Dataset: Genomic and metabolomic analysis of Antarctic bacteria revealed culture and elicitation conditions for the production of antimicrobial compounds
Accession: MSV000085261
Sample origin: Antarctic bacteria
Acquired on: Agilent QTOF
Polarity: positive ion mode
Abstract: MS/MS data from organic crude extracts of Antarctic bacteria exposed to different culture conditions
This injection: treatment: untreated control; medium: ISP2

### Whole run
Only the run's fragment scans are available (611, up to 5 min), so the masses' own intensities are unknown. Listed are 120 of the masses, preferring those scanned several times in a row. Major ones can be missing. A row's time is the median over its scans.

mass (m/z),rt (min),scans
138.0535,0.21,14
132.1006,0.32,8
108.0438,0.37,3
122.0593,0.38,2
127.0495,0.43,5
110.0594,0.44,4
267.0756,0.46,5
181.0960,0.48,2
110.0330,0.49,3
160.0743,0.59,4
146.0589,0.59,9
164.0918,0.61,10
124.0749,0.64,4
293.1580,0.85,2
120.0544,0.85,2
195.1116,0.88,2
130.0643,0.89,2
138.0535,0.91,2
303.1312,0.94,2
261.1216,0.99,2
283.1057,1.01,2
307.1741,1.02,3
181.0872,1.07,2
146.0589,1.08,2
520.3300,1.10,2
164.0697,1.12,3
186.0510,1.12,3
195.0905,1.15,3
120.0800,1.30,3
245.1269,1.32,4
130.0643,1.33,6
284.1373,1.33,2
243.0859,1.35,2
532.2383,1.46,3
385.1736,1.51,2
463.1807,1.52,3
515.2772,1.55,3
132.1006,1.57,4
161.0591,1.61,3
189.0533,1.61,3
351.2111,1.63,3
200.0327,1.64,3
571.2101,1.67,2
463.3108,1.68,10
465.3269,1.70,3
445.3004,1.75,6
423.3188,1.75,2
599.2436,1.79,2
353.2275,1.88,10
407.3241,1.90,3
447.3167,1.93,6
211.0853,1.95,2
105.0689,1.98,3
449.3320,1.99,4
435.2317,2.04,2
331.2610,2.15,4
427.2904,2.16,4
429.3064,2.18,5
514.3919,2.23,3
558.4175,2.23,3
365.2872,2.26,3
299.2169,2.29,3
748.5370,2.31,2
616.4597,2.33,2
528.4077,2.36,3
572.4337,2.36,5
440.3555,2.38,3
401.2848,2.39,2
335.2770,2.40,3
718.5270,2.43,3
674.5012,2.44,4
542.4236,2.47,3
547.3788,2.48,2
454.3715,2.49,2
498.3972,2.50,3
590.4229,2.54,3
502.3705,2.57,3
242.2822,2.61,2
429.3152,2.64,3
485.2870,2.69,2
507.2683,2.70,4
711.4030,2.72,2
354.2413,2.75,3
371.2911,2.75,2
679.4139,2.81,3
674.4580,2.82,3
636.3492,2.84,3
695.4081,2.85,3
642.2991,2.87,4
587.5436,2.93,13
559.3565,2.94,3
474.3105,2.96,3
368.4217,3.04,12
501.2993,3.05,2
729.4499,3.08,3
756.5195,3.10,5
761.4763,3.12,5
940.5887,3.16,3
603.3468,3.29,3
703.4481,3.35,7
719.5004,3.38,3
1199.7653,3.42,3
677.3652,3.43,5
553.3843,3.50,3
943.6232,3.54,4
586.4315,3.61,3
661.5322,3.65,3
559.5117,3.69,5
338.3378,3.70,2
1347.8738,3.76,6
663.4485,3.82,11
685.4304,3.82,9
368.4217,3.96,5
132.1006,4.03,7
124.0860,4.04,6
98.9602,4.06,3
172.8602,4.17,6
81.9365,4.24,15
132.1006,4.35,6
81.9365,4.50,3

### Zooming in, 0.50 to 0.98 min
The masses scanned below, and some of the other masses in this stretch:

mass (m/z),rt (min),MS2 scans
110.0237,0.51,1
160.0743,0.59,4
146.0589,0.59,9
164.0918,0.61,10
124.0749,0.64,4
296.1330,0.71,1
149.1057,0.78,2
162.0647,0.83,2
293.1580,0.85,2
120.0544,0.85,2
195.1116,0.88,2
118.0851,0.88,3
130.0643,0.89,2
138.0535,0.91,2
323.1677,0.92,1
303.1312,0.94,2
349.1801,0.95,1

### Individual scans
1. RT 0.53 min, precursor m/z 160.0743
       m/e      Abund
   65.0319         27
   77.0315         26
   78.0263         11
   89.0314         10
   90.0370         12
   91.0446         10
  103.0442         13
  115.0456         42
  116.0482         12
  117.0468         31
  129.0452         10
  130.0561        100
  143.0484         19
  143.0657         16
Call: Losses from the precursor: NH3 to 143.0484. Composition C10H10NO+; not identified further. This scan alone may not settle the call. Some main peaks are unassigned, so the spectrum may be mixed.

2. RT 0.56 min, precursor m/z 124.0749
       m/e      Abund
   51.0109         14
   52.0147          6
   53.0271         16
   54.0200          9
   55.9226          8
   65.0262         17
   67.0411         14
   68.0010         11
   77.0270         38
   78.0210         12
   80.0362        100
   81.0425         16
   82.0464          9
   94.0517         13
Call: Tentative composition C7H10NO+. This scan alone may not settle the call. Some main peaks are unassigned, so the spectrum may be mixed.

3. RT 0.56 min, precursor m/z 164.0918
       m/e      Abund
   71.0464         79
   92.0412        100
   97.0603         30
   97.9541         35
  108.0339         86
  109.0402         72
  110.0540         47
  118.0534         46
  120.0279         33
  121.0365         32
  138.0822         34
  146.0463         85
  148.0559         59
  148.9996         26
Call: Composition C7H10N5+; not identified further. This scan alone may not settle the call.

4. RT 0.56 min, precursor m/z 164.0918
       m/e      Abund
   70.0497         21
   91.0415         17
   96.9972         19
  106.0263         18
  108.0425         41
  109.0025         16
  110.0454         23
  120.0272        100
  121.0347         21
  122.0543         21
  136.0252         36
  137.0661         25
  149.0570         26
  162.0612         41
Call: Composition C7H10N5+; not identified further. This scan alone may not settle the call.

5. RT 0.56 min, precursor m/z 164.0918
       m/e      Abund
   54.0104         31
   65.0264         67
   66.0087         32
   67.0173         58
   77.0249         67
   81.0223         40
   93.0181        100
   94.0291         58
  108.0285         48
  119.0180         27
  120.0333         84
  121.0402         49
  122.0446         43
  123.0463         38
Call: Losses from the precursor: C3H6 to 122.0446, C4H8 to 108.0285. Tentative composition C7H10N5+. This scan alone may not settle the call. Some main peaks are unassigned, so the spectrum may be mixed.

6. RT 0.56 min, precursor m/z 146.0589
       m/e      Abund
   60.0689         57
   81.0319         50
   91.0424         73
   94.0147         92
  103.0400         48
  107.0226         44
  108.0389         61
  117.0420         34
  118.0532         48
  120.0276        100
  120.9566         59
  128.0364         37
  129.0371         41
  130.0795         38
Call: Tentative composition C9H8NO+. This scan alone may not settle the call.

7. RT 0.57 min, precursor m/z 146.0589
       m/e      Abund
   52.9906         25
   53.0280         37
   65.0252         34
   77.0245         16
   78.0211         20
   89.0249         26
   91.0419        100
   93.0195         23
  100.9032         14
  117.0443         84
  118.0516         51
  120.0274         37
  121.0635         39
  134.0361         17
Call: Tentative composition C9H8NO+. This scan alone may not settle the call.

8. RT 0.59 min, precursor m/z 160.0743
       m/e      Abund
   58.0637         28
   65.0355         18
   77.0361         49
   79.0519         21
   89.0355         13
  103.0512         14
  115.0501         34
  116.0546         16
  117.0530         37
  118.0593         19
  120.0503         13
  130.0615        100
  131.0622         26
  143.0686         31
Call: Composition C10H10NO+; not identified further. This scan alone may not settle the call. Some main peaks are unassigned, so the spectrum may be mixed.

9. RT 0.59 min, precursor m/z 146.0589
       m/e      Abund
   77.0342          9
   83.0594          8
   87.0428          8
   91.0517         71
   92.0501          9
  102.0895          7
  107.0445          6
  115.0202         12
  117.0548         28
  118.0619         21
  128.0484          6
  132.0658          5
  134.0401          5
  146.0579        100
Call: Composition C9H8NO+; not identified further.

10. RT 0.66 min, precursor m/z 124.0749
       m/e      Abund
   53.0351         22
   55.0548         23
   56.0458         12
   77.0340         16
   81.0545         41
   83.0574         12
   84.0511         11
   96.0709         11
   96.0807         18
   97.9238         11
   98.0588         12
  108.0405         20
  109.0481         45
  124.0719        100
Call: Losses from the precursor: CO to 96.0807. By mass alone: 96.0807 C6H10N+, 55.0548 C4H7+. No formula scored well. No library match.

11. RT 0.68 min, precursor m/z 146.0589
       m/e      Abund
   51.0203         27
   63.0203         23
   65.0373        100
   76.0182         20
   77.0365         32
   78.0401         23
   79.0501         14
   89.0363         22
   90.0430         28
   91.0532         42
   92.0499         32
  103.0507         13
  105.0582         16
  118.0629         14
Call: Composition C9H8NO+; not identified further.

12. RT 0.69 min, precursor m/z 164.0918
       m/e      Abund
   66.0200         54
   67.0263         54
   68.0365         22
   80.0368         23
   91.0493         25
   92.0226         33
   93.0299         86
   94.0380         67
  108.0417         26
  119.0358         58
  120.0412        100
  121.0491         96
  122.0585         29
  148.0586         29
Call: [M+H]+ of C7H9N5, probably 6-dimethylaminopurine, CN(C)c1ncnc2nc[nH]c12. This scan alone may not settle the call. Confidence 0.88.
Structure candidates for C7H9N5 [M+H]+, most likely first: 0.88 6-dimethylaminopurine, CN(C)c1ncnc2nc[nH]c12 | 0.12 none of these

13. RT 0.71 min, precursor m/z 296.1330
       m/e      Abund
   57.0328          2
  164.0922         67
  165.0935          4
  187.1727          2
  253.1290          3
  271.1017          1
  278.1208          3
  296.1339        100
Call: Losses from the precursor: C5H8O4 to 164.0922. [M+H]+ of C12H17N5O4; a weak lead is n6-ethyladenosine, CCNc1ncnc2c1ncn2C1OC(CO)C(O)C1O or something close to it. Confidence 0.60.

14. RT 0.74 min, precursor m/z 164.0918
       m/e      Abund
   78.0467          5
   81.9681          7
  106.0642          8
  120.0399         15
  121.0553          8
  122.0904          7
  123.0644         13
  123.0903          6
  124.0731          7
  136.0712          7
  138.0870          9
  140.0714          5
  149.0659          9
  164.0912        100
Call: Tentative composition C7H10N5+.

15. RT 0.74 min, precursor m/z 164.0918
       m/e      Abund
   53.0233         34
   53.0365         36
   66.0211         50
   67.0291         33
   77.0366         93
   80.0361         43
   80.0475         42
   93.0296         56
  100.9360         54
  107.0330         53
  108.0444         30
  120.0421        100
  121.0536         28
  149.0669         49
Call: [M+H]+ of C7H9N5; best candidate, uncertain: 6-dimethylaminopurine, CN(C)c1ncnc2nc[nH]c12. Some main peaks are unassigned, so the spectrum may be mixed.

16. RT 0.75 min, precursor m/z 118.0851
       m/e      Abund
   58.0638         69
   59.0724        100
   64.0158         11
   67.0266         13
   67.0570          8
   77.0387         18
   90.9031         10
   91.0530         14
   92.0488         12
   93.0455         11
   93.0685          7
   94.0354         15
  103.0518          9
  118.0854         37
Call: Losses from the precursor: C2H4O2 to 58.0638. Tentative composition C5H12NO2+. Confidence 0.68.

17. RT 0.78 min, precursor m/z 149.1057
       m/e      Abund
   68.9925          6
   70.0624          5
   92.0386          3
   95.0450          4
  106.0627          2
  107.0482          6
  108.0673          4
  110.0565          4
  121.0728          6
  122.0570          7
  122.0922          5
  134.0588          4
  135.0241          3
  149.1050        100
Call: No formula scored well. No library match.

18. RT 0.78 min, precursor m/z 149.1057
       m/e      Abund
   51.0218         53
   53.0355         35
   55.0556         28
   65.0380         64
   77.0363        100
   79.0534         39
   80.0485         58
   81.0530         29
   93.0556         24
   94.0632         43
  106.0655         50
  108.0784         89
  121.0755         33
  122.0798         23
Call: Losses from the precursor: C2H4 to 121.0755. Tentative composition C9H13N2+. This scan alone may not settle the call.

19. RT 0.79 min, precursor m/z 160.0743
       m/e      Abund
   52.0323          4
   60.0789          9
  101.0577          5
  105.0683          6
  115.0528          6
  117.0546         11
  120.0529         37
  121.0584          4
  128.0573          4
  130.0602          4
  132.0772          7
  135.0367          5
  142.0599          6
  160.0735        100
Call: Losses from the precursor: CH3NO to 115.0528. Tentative composition C10H10NO+.

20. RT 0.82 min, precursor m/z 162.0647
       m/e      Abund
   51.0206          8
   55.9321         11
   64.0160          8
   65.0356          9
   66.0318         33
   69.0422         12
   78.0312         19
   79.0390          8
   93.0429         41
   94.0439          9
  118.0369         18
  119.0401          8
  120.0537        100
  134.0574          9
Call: Losses from the precursor: C2H2O to 120.0537. Ion C8H8N3O+, likely [M+H]+ of C8H7N3O; structure open. This scan alone may not settle the call. Confidence 0.90.
Structure candidates for C8H7N3O [M+H]+, most likely first: 0.12 4-Acetylimidazo[4,5-c]pyridine, CC(=O)c1nccc2nc[nH]c12 | 0.05 1-(7H-pyrrolo[2,3-d]pyrimidin-2-yl)ethanone, CC(=O)c1ncc2cc[nH]c2n1 | 0.83 none of these

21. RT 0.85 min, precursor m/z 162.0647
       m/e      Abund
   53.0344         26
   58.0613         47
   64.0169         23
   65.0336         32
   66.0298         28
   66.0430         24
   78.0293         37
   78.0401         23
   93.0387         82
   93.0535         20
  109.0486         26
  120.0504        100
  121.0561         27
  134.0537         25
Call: Tentative composition C8H8N3O+. This scan alone may not settle the call. Some main peaks are unassigned, so the spectrum may be mixed.

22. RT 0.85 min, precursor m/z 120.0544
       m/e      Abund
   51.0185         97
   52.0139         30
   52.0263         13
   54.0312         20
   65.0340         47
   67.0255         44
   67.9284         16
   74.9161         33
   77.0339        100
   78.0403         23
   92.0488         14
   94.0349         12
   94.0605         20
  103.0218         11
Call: Composition C6H6N3+; not identified further. This scan alone may not settle the call. Some main peaks are unassigned, so the spectrum may be mixed.

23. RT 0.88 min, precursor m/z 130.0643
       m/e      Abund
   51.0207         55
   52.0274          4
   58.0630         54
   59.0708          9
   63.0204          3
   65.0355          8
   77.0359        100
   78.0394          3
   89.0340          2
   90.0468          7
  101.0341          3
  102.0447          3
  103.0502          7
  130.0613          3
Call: Composition C9H8N+; not identified further. This scan alone may not settle the call. Some main peaks are unassigned, so the spectrum may be mixed.

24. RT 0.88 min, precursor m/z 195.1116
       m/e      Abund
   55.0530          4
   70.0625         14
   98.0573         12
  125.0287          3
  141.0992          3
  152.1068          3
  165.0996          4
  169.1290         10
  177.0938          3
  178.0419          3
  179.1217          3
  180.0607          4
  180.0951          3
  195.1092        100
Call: The ion at 98.0573 would be the monomer if this is a proton-bound dimer. Losses from the precursor: HNCO to 152.1068. By mass alone: 55.0530 C4H7+. No formula scored well. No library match.

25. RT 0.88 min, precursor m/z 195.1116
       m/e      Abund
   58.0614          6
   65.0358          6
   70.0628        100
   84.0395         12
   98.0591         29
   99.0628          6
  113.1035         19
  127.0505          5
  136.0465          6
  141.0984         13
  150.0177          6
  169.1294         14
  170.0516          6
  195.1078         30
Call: Composition C10H15N2O2+; not identified further. This scan alone may not settle the call. Some main peaks are unassigned, so the spectrum may be mixed.

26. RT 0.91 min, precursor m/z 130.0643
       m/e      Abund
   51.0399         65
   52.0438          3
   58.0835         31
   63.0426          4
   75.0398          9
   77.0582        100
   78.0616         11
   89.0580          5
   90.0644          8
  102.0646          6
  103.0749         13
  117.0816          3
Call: Composition C9H8N+; not identified further. This scan alone may not settle the call. Some main peaks are unassigned, so the spectrum may be mixed.

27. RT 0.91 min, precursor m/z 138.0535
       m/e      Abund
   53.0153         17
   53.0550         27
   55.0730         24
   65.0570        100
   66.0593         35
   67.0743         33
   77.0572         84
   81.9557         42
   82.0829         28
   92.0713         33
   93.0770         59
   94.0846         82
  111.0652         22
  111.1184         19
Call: Tentative composition C7H8NO2+. This scan alone may not settle the call. Some main peaks are unassigned, so the spectrum may be mixed.

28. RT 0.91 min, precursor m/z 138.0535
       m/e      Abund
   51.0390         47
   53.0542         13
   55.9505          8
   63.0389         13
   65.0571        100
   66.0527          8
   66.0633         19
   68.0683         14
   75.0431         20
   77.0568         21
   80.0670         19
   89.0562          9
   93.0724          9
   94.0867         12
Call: Tentative composition C7H8NO2+. Some main peaks are unassigned, so the spectrum may be mixed.

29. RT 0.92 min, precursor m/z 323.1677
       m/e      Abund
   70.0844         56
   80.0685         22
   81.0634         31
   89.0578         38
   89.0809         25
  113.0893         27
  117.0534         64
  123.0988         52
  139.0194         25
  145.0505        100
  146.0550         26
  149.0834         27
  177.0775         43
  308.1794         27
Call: By mass alone: 117.0534 C5H9O3+, 89.0578 C4H9O2+. Often a marker: 89.0578 (polyethylene glycol unit); isomers are possible. No formula scored well. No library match.

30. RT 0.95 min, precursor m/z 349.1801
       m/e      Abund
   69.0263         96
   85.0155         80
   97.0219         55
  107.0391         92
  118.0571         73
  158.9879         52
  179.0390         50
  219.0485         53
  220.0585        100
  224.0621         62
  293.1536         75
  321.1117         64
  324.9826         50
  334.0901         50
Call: Composition C14H30NaO8+; not identified further. Another ion of the same compound would help confirm this.

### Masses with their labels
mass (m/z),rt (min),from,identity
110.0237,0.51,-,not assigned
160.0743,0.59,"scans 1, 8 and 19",probably C10H10NO+ (the spectrum may be mixed)
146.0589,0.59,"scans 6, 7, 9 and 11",tentatively C9H8NO+
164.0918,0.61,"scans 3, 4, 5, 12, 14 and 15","likely 6-dimethylaminopurine, C7H9N5 [M+H]+"
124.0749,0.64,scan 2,tentatively C7H10NO+ (the spectrum may be mixed)
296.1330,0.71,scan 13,"tentatively n6-ethyladenosine or an isomer, C12H17N5O4 [M+H]+"
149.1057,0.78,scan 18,tentatively C9H13N2+
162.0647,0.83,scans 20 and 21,probably C8H7N3O [M+H]+
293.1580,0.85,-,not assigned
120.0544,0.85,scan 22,probably C6H6N3+ (the spectrum may be mixed)
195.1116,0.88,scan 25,probably C10H15N2O2+ (the spectrum may be mixed)
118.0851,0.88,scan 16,tentatively C5H12NO2+
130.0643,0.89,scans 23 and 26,probably C9H8N+ (the spectrum may be mixed)
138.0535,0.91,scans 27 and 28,tentatively C7H8NO2+ (the spectrum may be mixed)
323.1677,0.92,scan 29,not assigned
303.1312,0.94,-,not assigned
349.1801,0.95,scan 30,probably C14H30NaO8+